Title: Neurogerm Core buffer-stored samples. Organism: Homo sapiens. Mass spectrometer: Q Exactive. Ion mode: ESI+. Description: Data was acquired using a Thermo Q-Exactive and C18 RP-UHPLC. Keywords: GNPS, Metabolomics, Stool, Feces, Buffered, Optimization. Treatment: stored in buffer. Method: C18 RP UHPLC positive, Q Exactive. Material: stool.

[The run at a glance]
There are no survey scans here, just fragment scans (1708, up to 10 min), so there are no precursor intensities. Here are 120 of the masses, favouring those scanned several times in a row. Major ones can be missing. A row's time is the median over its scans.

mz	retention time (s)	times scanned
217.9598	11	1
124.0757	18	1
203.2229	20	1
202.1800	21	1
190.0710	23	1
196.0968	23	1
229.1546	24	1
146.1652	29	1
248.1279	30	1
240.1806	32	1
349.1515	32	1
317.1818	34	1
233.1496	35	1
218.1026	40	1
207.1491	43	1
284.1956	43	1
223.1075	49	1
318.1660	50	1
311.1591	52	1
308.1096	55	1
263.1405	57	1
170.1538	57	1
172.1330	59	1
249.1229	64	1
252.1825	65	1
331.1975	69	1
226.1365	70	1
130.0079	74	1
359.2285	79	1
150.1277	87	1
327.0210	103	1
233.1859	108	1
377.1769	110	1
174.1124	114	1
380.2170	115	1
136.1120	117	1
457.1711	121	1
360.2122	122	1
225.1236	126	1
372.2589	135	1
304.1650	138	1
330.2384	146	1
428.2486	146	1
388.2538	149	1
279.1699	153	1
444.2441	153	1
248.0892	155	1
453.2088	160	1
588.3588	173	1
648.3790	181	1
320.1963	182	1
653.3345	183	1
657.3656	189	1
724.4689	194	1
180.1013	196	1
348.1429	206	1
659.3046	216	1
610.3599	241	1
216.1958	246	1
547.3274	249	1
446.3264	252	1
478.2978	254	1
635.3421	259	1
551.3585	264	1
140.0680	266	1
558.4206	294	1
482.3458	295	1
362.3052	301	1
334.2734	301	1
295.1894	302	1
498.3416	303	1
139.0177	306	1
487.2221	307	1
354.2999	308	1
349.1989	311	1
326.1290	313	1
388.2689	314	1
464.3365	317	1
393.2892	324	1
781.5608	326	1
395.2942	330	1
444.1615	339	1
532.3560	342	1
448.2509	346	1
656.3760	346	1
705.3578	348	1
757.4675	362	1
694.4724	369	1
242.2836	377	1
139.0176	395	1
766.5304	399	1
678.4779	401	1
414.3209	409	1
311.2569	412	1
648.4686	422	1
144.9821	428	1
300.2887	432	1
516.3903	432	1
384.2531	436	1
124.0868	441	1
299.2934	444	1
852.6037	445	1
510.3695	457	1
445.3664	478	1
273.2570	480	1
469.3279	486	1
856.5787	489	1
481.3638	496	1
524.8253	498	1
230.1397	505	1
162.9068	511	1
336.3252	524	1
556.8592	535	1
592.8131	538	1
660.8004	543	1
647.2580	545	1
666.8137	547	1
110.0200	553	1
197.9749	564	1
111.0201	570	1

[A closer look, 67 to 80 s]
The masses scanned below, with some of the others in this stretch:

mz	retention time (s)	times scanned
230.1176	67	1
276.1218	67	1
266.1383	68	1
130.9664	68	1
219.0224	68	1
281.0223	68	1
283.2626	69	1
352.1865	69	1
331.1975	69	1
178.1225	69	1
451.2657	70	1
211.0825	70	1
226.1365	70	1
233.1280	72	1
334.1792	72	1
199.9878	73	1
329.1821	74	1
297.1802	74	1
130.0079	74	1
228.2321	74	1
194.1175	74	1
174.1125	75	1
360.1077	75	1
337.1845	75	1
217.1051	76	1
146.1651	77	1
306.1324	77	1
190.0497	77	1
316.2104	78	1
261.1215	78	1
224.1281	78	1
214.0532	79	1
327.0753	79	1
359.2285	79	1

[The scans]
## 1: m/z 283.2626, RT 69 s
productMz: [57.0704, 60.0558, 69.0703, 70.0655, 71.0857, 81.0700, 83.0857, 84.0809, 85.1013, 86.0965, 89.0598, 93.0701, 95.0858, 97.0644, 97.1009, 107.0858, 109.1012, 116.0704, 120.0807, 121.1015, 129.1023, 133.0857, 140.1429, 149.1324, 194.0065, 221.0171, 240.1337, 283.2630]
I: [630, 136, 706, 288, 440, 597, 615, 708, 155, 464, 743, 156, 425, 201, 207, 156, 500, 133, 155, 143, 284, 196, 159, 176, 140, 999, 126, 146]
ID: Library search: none. No formula scored well. Fragments with one fitting formula: 109.1012 C8H13+, 97.1009 C7H13+, 95.0858 C7H11+, 89.0598 C4H9O2+, 85.1013 C6H13+, 83.0857 C6H11+, 81.0700 C6H9+, 71.0857 C5H11+, 70.0655 C4H8N+, 69.0703 C5H9+, 57.0704 C4H9+.

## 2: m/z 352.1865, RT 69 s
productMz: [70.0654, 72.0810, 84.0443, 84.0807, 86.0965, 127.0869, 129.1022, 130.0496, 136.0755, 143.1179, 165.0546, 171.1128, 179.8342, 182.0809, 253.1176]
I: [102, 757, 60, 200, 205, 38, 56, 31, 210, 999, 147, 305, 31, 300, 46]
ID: Ion C17H26N3O5+, likely [M+H]+ of C17H25N3O5; structure open. Estimated probability 0.96. Class: Polypeptides.
Ranked candidates for C17H25N3O5 [M+H]+: Ala-Val-Tyr, CC(N)C(=O)NC(C(=O)NC(Cc1ccc(O)cc1)C(=O)O)C(C)C 0.51; Val-Ala-Tyr, CC(NC(=O)C(N)C(C)C)C(=O)NC(Cc1ccc(O)cc1)C(=O)O 0.10; Gly-Leu-Tyr, CC(C)CC(NC(=O)CN)C(=O)NC(Cc1ccc(O)cc1)C(=O)O 0.08; not listed 0.31
Peaks: 253.1176 = C12H17N2O4+ loss of C5H9NO; 182.0809 = C9H12NO3+ loss of C8H14N2O2; 171.1128 = C8H15N2O2+ loss of C9H11NO3; 165.0546 = C9H9O3+ loss of C8H17N3O2; 143.1179 = C7H15N2O+; 136.0755 = C8H10NO+; 129.1022 = C6H13N2O+; 86.0965 = C5H12N+; 84.0807 = C5H10N+; 84.0443 = C4H6NO+; 72.0810 = C4H10N+; 70.0654 = C4H8N+

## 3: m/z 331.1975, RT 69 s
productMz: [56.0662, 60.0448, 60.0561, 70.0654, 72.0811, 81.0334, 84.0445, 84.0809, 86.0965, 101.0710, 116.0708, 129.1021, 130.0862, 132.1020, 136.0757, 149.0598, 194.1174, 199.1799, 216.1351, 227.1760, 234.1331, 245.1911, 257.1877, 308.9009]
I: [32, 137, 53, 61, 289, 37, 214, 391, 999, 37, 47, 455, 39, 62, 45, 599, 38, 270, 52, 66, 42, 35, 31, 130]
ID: Tentative composition C14H27N4O5+. Another ion of the same compound would help confirm this. Estimated probability 0.65.
Peaks: 234.1331 = C10H20NO5+ loss of C4H7N3; 227.1760 = C12H23N2O2+ loss of C2H4N2O3; 216.1351 = C9H18N3O3+ loss of C5H9NO2; 199.1799 = C11H23N2O+ loss of C3H4N2O4; 149.0598 = C9H9O2+; 136.0757 = C8H10NO+ loss of C6H17N3O4; 132.1020 = C6H14NO2+ loss of C8H13N3O3; 129.1021 = C6H13N2O+; 116.0708 = C5H10NO2+; 86.0965 = C5H12N+; 84.0809 = C5H10N+; 84.0445 = C4H6NO+; 72.0811 = C4H10N+; 70.0654 = C4H8N+; 60.0448 = C2H6NO+

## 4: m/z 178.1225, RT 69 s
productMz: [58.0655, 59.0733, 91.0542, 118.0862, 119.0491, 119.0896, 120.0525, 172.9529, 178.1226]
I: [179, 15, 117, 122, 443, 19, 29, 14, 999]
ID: Composition C11H16NO+; not identified further. Estimated probability 1.00.
Ranked candidates for C11H16NO [M]+: (3-formylphenyl)methyl-trimethylazanium, C[N+](C)(C)Cc1cccc(C=O)c1 0.34; (2-formylphenyl)methyl-trimethylazanium, C[N+](C)(C)Cc1ccccc1C=O 0.27; trimethyl(phenacyl)azanium, C[N+](C)(C)CC(=O)c1ccccc1 0.16; (4-formylphenyl)methyl-trimethylazanium, C[N+](C)(C)Cc1ccc(C=O)cc1 0.04; not listed 0.19
Peaks: 178.1226 = C11H16NO+ (precursor); 119.0491 = C8H7O+ loss of C3H9N; 91.0542 = C7H7+ loss of C4H9NO; 58.0655 = C3H8N+ loss of C8H8O

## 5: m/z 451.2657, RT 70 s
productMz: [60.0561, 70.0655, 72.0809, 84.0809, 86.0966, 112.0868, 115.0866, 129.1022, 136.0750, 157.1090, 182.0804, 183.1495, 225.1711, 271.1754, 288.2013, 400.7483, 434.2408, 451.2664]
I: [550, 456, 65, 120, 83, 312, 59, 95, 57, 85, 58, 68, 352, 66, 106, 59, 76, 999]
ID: Ion C21H35N6O5+, likely [M+H]+ of C21H34N6O5; structure open. Estimated probability 0.98. Class: Polypeptides.
Ranked candidates for C21H34N6O5 [M+H]+: arginyl-isoleucyl-tyrosine, CCC(C)C(NC(=O)C(N)CCCNC(=N)N)C(=O)NC(Cc1ccc(O)cc1)C(=O)O 0.16; Arg-Leu-Tyr, CC(C)CC(NC(=O)C(N)CCCN=C(N)N)C(=O)NC(Cc1ccc(O)cc1)C(=O)O 0.09; not listed 0.75
Peaks: 451.2664 = C21H35N6O5+ (precursor); 434.2408 = C21H32N5O5+ loss of NH3; 271.1754 = C12H23N4O3+ loss of C9H12N2O2; 225.1711 = C11H21N4O+; 183.1495 = C10H19N2O+; 182.0804 = C9H12NO3+; 157.1090 = C6H13N4O+; 136.0750 = C8H10NO+; 129.1022 = C6H13N2O+; 115.0866 = C5H11N2O+; 112.0868 = C5H10N3+; 86.0966 = C5H12N+; 84.0809 = C5H10N+; 72.0809 = C4H10N+; 70.0655 = C4H8N+

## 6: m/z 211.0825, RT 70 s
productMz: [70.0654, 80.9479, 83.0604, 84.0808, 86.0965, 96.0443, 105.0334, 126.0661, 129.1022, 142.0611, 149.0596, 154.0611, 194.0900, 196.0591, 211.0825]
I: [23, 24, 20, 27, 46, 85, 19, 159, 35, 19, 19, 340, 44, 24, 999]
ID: Ion C8H11N4O3+, likely [M+H]+ of C8H10N4O3; structure open. Estimated probability 0.93.
Ranked candidates for C8H10N4O3 [M+H]+: 1,3,7-trimethyluric acid, Cn1c(=O)c2c(nc(O)n2C)n(C)c1=O 0.40; 1,7,9-trimethyl-3H-purine-2,6,8-trione, Cn1c(=O)[nH]c2c(c1=O)n(C)c(=O)n2C 0.12; 1,3,9-trimethyluric acid, Cn1c(=O)c2[nH]c(=O)n(C)c2n(C)c1=O 0.10; not listed 0.38
Peaks: 211.0825 = C8H11N4O3+ (precursor); 154.0611 = C6H8N3O2+ loss of C2H3NO; 142.0611 = C5H8N3O2+ loss of C3H3NO; 126.0661 = C5H8N3O+ loss of C3H3NO2; 96.0443 = C5H6NO+ loss of C3H5N3O2; 84.0808 = C5H10N+ loss of C3HN3O3; 83.0604 = C4H7N2+ loss of C4H4N2O3; 70.0654 = C4H8N+ loss of C4H3N3O3

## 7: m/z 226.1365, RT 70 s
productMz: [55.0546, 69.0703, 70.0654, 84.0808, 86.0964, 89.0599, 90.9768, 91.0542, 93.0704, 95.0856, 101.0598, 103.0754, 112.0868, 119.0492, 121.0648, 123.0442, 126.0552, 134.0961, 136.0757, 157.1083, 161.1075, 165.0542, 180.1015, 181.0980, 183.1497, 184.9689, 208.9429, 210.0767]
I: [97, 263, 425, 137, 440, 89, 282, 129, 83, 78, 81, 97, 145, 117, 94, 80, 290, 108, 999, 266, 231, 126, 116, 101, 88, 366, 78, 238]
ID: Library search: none. No formula scored well. Fragments with one fitting formula: 134.0961 C9H12N+, 112.0868 C5H10N3+, 95.0856 C7H11+, 93.0704 C7H9+, 91.0542 C7H7+, 86.0964 C5H12N+, 84.0808 C5H10N+, 70.0654 C4H8N+, 69.0703 C5H9+, 55.0546 C4H7+.

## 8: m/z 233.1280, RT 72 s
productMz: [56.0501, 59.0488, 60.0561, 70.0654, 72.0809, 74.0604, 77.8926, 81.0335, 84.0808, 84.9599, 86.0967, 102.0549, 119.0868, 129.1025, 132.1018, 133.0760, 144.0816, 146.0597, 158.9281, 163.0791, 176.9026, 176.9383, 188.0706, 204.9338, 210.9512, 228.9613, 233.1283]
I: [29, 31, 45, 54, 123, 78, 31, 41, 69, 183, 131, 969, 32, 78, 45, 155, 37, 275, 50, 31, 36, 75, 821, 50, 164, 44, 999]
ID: Likely 2-(dimethylamino)-3-(1H-indol-3-yl)propanoic acid, CN(C)C(Cc1c[nH]c2ccccc12)C(=O)O (C13H16N2O2, [M+H]+). Estimated probability 0.74.
Ranked candidates for C13H16N2O2 [M+H]+: 2-(dimethylamino)-3-(1H-indol-3-yl)propanoic acid, CN(C)C(Cc1c[nH]c2ccccc12)C(=O)O 0.74; not listed 0.26
Peaks: 233.1283 = C13H17N2O2+ (precursor); 188.0706 = C11H10NO2+ loss of C2H7N; 146.0597 = C9H8NO+ loss of C4H9NO; 133.0760 = C8H9N2+ loss of C5H8O2; 129.1025 = C6H13N2O+ loss of C7H4O; 102.0549 = C4H8NO2+ from *C(C(=O)O)N(C)C; 86.0967 = C5H12N+ loss of C8H5NO2; 84.0808 = C5H10N+ loss of C8H7NO2; 81.0335 = C5H5O+ loss of C8H12N2O; 74.0604 = C3H8NO+ loss of C10H9NO; 72.0809 = C4H10N+ loss of C9H7NO2; 70.0654 = C4H8N+ loss of C9H9NO2

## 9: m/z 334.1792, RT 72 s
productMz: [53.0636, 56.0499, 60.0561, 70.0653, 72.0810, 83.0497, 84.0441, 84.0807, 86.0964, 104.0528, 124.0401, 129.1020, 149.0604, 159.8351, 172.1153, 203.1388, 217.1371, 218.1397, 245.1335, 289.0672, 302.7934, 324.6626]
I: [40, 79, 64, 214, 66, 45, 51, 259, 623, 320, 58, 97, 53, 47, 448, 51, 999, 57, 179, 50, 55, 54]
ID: [M+H]+ of C14H27N3O4S; a weak lead is Met-Leu-Ala, CSCCC(N)C(=O)NC(CC(C)C)C(=O)NC(C)C(=O)O or something close to it. Estimated probability 0.51.
Ranked candidates for C14H27N3O4S [M+H]+: Met-Leu-Ala, CSCCC(N)C(=O)NC(CC(C)C)C(=O)NC(C)C(=O)O 0.13; Met-Ile-Ala, CCC(C)C(NC(=O)C(N)CCSC)C(=O)NC(C)C(=O)O 0.09; not listed 0.78
Peaks: 217.1371 = C10H21N2OS+ loss of C4H7NO3; 203.1388 = C9H19N2O3+ loss of C5H9NOS; 172.1153 = C9H18NS+ loss of C5H10N2O4; 149.0604 = C9H9O2+; 129.1020 = C6H13N2O+; 124.0401 = C6H6NO2+; 104.0528 = C4H10NS+; 86.0964 = C5H12N+; 84.0807 = C5H10N+; 84.0441 = C4H6NO+; 83.0497 = C5H7O+; 72.0810 = C4H10N+; 70.0653 = C4H8N+; 56.0499 = C3H6N+

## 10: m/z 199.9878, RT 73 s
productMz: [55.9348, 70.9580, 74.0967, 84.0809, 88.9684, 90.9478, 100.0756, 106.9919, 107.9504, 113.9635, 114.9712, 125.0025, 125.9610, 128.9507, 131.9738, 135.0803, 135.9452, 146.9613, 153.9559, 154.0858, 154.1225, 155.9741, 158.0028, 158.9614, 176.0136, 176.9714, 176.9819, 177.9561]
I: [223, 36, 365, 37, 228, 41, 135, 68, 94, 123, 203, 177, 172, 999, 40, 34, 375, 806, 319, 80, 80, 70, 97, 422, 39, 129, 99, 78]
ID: Reads as inorganic or metal-containing ion. Estimated probability 0.80.

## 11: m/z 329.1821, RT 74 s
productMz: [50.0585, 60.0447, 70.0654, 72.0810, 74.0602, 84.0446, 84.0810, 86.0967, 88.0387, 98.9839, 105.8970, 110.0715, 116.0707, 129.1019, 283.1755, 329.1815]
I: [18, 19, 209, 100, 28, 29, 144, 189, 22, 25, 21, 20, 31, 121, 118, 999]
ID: Tentative composition C14H25N4O5+. Estimated probability 0.55.
Peaks: 329.1815 = C14H25N4O5+ (precursor); 283.1755 = C13H23N4O3+ loss of CH2O2; 129.1019 = C6H13N2O+; 116.0707 = C5H10NO2+; 110.0715 = C5H8N3+; 88.0387 = C3H6NO2+; 86.0967 = C5H12N+; 84.0810 = C5H10N+; 84.0446 = C4H6NO+; 74.0602 = C3H8NO+; 72.0810 = C4H10N+; 70.0654 = C4H8N+; 60.0447 = C2H6NO+

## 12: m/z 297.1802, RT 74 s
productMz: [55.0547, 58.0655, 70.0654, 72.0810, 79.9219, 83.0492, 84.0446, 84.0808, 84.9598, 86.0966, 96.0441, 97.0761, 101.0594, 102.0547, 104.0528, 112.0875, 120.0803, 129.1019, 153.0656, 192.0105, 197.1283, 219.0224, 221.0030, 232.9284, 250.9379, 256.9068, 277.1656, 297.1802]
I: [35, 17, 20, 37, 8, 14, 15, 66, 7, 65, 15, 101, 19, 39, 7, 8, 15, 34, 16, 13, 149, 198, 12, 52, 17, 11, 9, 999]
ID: Tentative composition C15H25N2O4+. A better scan would help confirm this. Estimated probability 0.78.
Peaks: 297.1802 = C15H25N2O4+ (precursor); 197.1283 = C10H17N2O2+ loss of C5H8O2; 153.0656 = C7H9N2O2+ loss of C8H16O2; 129.1019 = C6H13N2O+ loss of C9H12O3; 120.0803 = C8H10N+ loss of C7H15NO4; 102.0547 = C4H8NO2+ loss of C11H17NO2; 101.0594 = C5H9O2+ loss of C10H16N2O2; 97.0761 = C5H9N2+; 96.0441 = C5H6NO+; 86.0966 = C5H12N+; 84.0808 = C5H10N+; 84.0446 = C4H6NO+; 83.0492 = C5H7O+; 72.0810 = C4H10N+; 70.0654 = C4H8N+; 58.0655 = C3H8N+; 55.0547 = C4H7+

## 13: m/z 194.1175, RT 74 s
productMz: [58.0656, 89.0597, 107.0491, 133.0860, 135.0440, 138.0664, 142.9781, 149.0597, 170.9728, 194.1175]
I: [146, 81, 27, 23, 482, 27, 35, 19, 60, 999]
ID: Composition C11H16NO2+; not identified further. Estimated probability 0.99.
Ranked candidates for C11H16NO2 [M]+: (4-carboxyphenyl)methyl-trimethylazanium, C[N+](C)(C)Cc1ccc(C(=O)O)cc1 0.15; C[N+](C)(C)CC(=O)c1ccc(O)cc1 (in silico) 0.07; not listed 0.78
Peaks: 194.1175 = C11H16NO2+ (precursor); 135.0440 = C8H7O2+ loss of C3H9N; 107.0491 = C7H7O+ loss of C4H9NO; 58.0656 = C3H8N+ loss of C8H8O2

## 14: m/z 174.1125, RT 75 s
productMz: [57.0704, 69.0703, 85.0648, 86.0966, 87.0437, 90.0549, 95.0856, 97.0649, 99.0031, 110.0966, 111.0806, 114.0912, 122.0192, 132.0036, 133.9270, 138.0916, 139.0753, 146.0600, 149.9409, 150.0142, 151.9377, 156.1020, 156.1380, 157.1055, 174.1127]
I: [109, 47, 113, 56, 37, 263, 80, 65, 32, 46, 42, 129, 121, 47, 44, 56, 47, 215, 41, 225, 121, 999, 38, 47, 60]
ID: Ion C8H16NO3+, likely [M+H]+ of C8H15NO3; structure open. Estimated probability 0.79.
Peaks: 174.1127 = C8H16NO3+ (precursor); 156.1020 = C8H14NO2+ loss of H2O; 139.0753 = C8H11O2+ loss of H2O + NH3; 138.0916 = C8H12NO+ loss of 2 H2O; 114.0912 = C6H12NO+ loss of C2H4O2; 111.0806 = C7H11O+ loss of CH5NO2; 110.0966 = C7H12N+ loss of CH2O2 + H2O; 97.0649 = C6H9O+ loss of C2H7NO2; 95.0856 = C7H11+ loss of CH5NO3; 90.0549 = C3H8NO2+ loss of C5H8O; 86.0966 = C5H12N+ loss of C3H4O3; 85.0648 = C5H9O+ loss of C3H7NO2; 69.0703 = C5H9+ loss of C3H7NO3; 57.0704 = C4H9+ loss of C4H7NO3

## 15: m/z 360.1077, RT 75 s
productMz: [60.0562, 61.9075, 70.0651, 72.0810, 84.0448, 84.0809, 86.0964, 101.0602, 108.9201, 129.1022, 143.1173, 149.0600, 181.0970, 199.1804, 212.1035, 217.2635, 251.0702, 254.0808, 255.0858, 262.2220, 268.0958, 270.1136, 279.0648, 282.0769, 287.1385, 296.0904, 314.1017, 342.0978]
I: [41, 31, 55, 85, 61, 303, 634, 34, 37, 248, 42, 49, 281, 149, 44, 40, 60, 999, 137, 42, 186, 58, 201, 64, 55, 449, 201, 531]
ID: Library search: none. Tentative formulas, best first: C12H24KN3O5P+, score 0.08. Neutral losses: H2O to 342.0978, CH2O2 to 314.1017. Fragments with one fitting formula: 86.0964 C5H12N+, 84.0809 C5H10N+, 84.0448 C4H6NO+, 72.0810 C4H10N+, 70.0651 C4H8N+.

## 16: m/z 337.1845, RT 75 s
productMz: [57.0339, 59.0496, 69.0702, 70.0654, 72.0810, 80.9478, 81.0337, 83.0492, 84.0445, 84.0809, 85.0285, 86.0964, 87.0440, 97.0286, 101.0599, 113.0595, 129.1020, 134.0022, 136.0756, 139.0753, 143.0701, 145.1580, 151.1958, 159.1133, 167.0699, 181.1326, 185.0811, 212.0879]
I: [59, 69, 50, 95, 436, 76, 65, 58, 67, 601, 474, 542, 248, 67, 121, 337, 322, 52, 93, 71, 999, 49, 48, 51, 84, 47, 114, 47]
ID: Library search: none. No formula scored well. Fragments with one fitting formula: 136.0756 C8H10NO+, 101.0599 C5H9O2+, 97.0286 C5H5O2+, 87.0440 C4H7O2+, 86.0964 C5H12N+, 85.0285 C4H5O2+, 84.0809 C5H10N+, 84.0445 C4H6NO+, 83.0492 C5H7O+, 81.0337 C5H5O+, 72.0810 C4H10N+, 70.0654 C4H8N+, 59.0496 C3H7O+, 57.0339 C3H5O+.

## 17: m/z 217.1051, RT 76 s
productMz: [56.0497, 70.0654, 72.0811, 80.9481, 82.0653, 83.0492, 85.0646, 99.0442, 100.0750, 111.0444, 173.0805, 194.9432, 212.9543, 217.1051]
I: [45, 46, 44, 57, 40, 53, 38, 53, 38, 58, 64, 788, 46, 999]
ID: Reads as inorganic or metal-containing ion. A better scan would help confirm this. Estimated probability 0.75.

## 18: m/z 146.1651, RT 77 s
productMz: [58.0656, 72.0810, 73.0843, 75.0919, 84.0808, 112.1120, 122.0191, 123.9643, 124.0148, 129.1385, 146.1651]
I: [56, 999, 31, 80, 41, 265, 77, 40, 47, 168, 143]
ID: spermidine, C7H19N3, [M+H]+, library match (level 2). SMILES NCCCCNCCCN Isomers are not excluded. Class: Organic nitrogen compounds > Organonitrogen compounds.
Peaks: 146.1651 = C7H20N3+ (precursor); 129.1385 = C7H17N2+ loss of NH3; 75.0919 = C3H11N2+ loss of C4H9N; 72.0810 = C4H10N+ from *CCCCN; 58.0656 = C3H8N+ loss of C4H12N2

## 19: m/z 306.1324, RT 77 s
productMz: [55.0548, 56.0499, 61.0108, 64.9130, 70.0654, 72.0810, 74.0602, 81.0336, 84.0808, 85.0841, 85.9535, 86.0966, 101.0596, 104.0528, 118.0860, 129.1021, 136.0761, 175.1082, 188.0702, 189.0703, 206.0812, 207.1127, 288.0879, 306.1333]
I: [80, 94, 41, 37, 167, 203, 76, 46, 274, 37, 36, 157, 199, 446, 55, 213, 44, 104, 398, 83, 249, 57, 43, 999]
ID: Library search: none. No formula scored well. Fragments with one fitting formula: 136.0761 C8H10NO+, 118.0860 C5H12NO2+, 86.0966 C5H12N+, 84.0808 C5H10N+, 81.0336 C5H5O+, 74.0602 C3H8NO+, 72.0810 C4H10N+, 70.0654 C4H8N+, 56.0499 C3H6N+, 55.0548 C4H7+.

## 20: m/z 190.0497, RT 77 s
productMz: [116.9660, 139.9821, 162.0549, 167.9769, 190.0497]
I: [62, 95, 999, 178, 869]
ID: Likely Kynurenic acid, O=C(O)c1cc(=O)c2ccccc2[nH]1 (C10H7NO3, [M+H]+). Estimated probability 0.77. Class: Quinolines and derivatives.
Ranked candidates for C10H7NO3 [M+H]+: Kynurenic acid, O=C(O)c1cc(=O)c2ccccc2[nH]1 0.77; not listed 0.23
Peaks: 190.0497 = C10H8NO3+ (precursor); 162.0549 = C9H8NO2+ loss of CO

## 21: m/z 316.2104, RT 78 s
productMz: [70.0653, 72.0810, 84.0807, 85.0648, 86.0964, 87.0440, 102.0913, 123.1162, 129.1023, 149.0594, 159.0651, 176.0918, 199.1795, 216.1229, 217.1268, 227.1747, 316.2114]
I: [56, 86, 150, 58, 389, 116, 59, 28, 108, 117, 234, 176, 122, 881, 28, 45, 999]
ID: [M+H]+ of C16H29NO5; best candidate, uncertain: COC(=O)CCC(=O)OCCN1C(C)(C)CC(O)CC1(C)C. Estimated probability 0.56. Class: Fatty Acyls.
Ranked candidates for C16H29NO5 [M+H]+: COC(=O)CCC(=O)OCCN1C(C)(C)CC(O)CC1(C)C 0.56; C=C(CC(=O)OC)OOCCN1C(C)(C)CC(O)CC1(C)C 0.04; not listed 0.40
Peaks: 316.2114 = C16H30NO5+ (precursor); 216.1229 = C10H18NO4+ loss of C6H12O; 176.0918 = C7H14NO4+ loss of C9H16O; 159.0651 = C7H11O4+ loss of C9H19NO; 149.0594 = C9H9O2+; 102.0913 = C5H12NO+; 87.0440 = C4H7O2+; 86.0964 = C5H12N+; 85.0648 = C5H9O+; 84.0807 = C5H10N+; 72.0810 = C4H10N+; 70.0653 = C4H8N+

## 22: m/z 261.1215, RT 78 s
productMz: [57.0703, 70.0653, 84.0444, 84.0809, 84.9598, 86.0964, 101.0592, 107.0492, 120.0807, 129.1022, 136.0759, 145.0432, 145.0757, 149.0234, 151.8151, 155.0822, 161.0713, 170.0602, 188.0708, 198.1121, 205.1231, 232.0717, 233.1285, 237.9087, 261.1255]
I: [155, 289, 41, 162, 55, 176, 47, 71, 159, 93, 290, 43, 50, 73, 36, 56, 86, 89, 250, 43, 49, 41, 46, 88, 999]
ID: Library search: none. No formula scored well. Fragments with one fitting formula: 145.0757 C9H9N2+, 136.0759 C8H10NO+, 129.1022 C6H13N2O+, 120.0807 C8H10N+, 107.0492 C7H7O+, 86.0964 C5H12N+, 84.0809 C5H10N+, 84.0444 C4H6NO+, 70.0653 C4H8N+, 57.0703 C4H9+.

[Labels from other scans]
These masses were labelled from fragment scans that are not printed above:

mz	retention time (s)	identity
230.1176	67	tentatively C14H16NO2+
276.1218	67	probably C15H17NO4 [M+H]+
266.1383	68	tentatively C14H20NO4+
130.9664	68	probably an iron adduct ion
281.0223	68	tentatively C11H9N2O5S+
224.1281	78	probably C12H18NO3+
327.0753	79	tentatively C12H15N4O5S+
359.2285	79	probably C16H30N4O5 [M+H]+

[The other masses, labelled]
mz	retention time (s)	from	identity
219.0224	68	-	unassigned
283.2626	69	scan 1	unassigned
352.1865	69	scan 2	probably C17H25N3O5 [M+H]+
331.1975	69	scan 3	tentatively C14H27N4O5+
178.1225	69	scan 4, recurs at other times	C11H16NO+ (perhaps background, or a peak's tail)
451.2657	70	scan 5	probably C21H34N6O5 [M+H]+
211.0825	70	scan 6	probably C8H10N4O3 [M+H]+
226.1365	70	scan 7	unassigned
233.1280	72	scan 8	likely 2-(dimethylamino)-3-(1H-indol-3-yl)propanoic acid, C13H16N2O2 [M+H]+
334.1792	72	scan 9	tentatively Met-Leu-Ala or an isomer, C14H27N3O4S [M+H]+
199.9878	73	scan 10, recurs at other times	probably an inorganic or metal-containing ion (perhaps background, or a peak's tail)
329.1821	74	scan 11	tentatively C14H25N4O5+
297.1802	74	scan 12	tentatively C15H25N2O4+
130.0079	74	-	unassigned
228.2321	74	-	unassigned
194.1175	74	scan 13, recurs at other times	C11H16NO2+ (perhaps background, or a peak's tail)
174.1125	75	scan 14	probably C8H15NO3 [M+H]+
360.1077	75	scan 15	unassigned
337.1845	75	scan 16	unassigned
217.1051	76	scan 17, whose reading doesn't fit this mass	unassigned
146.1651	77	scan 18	putatively spermidine, C7H19N3 [M+H]+
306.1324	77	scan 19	unassigned
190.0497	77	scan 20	likely Kynurenic acid, C10H7NO3 [M+H]+
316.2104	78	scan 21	tentatively COC(=O)CCC(=O)OCCN1C(C)(C)CC(O)CC1(C)C, C16H29NO5 [M+H]+, usually a lab contaminant
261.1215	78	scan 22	unassigned
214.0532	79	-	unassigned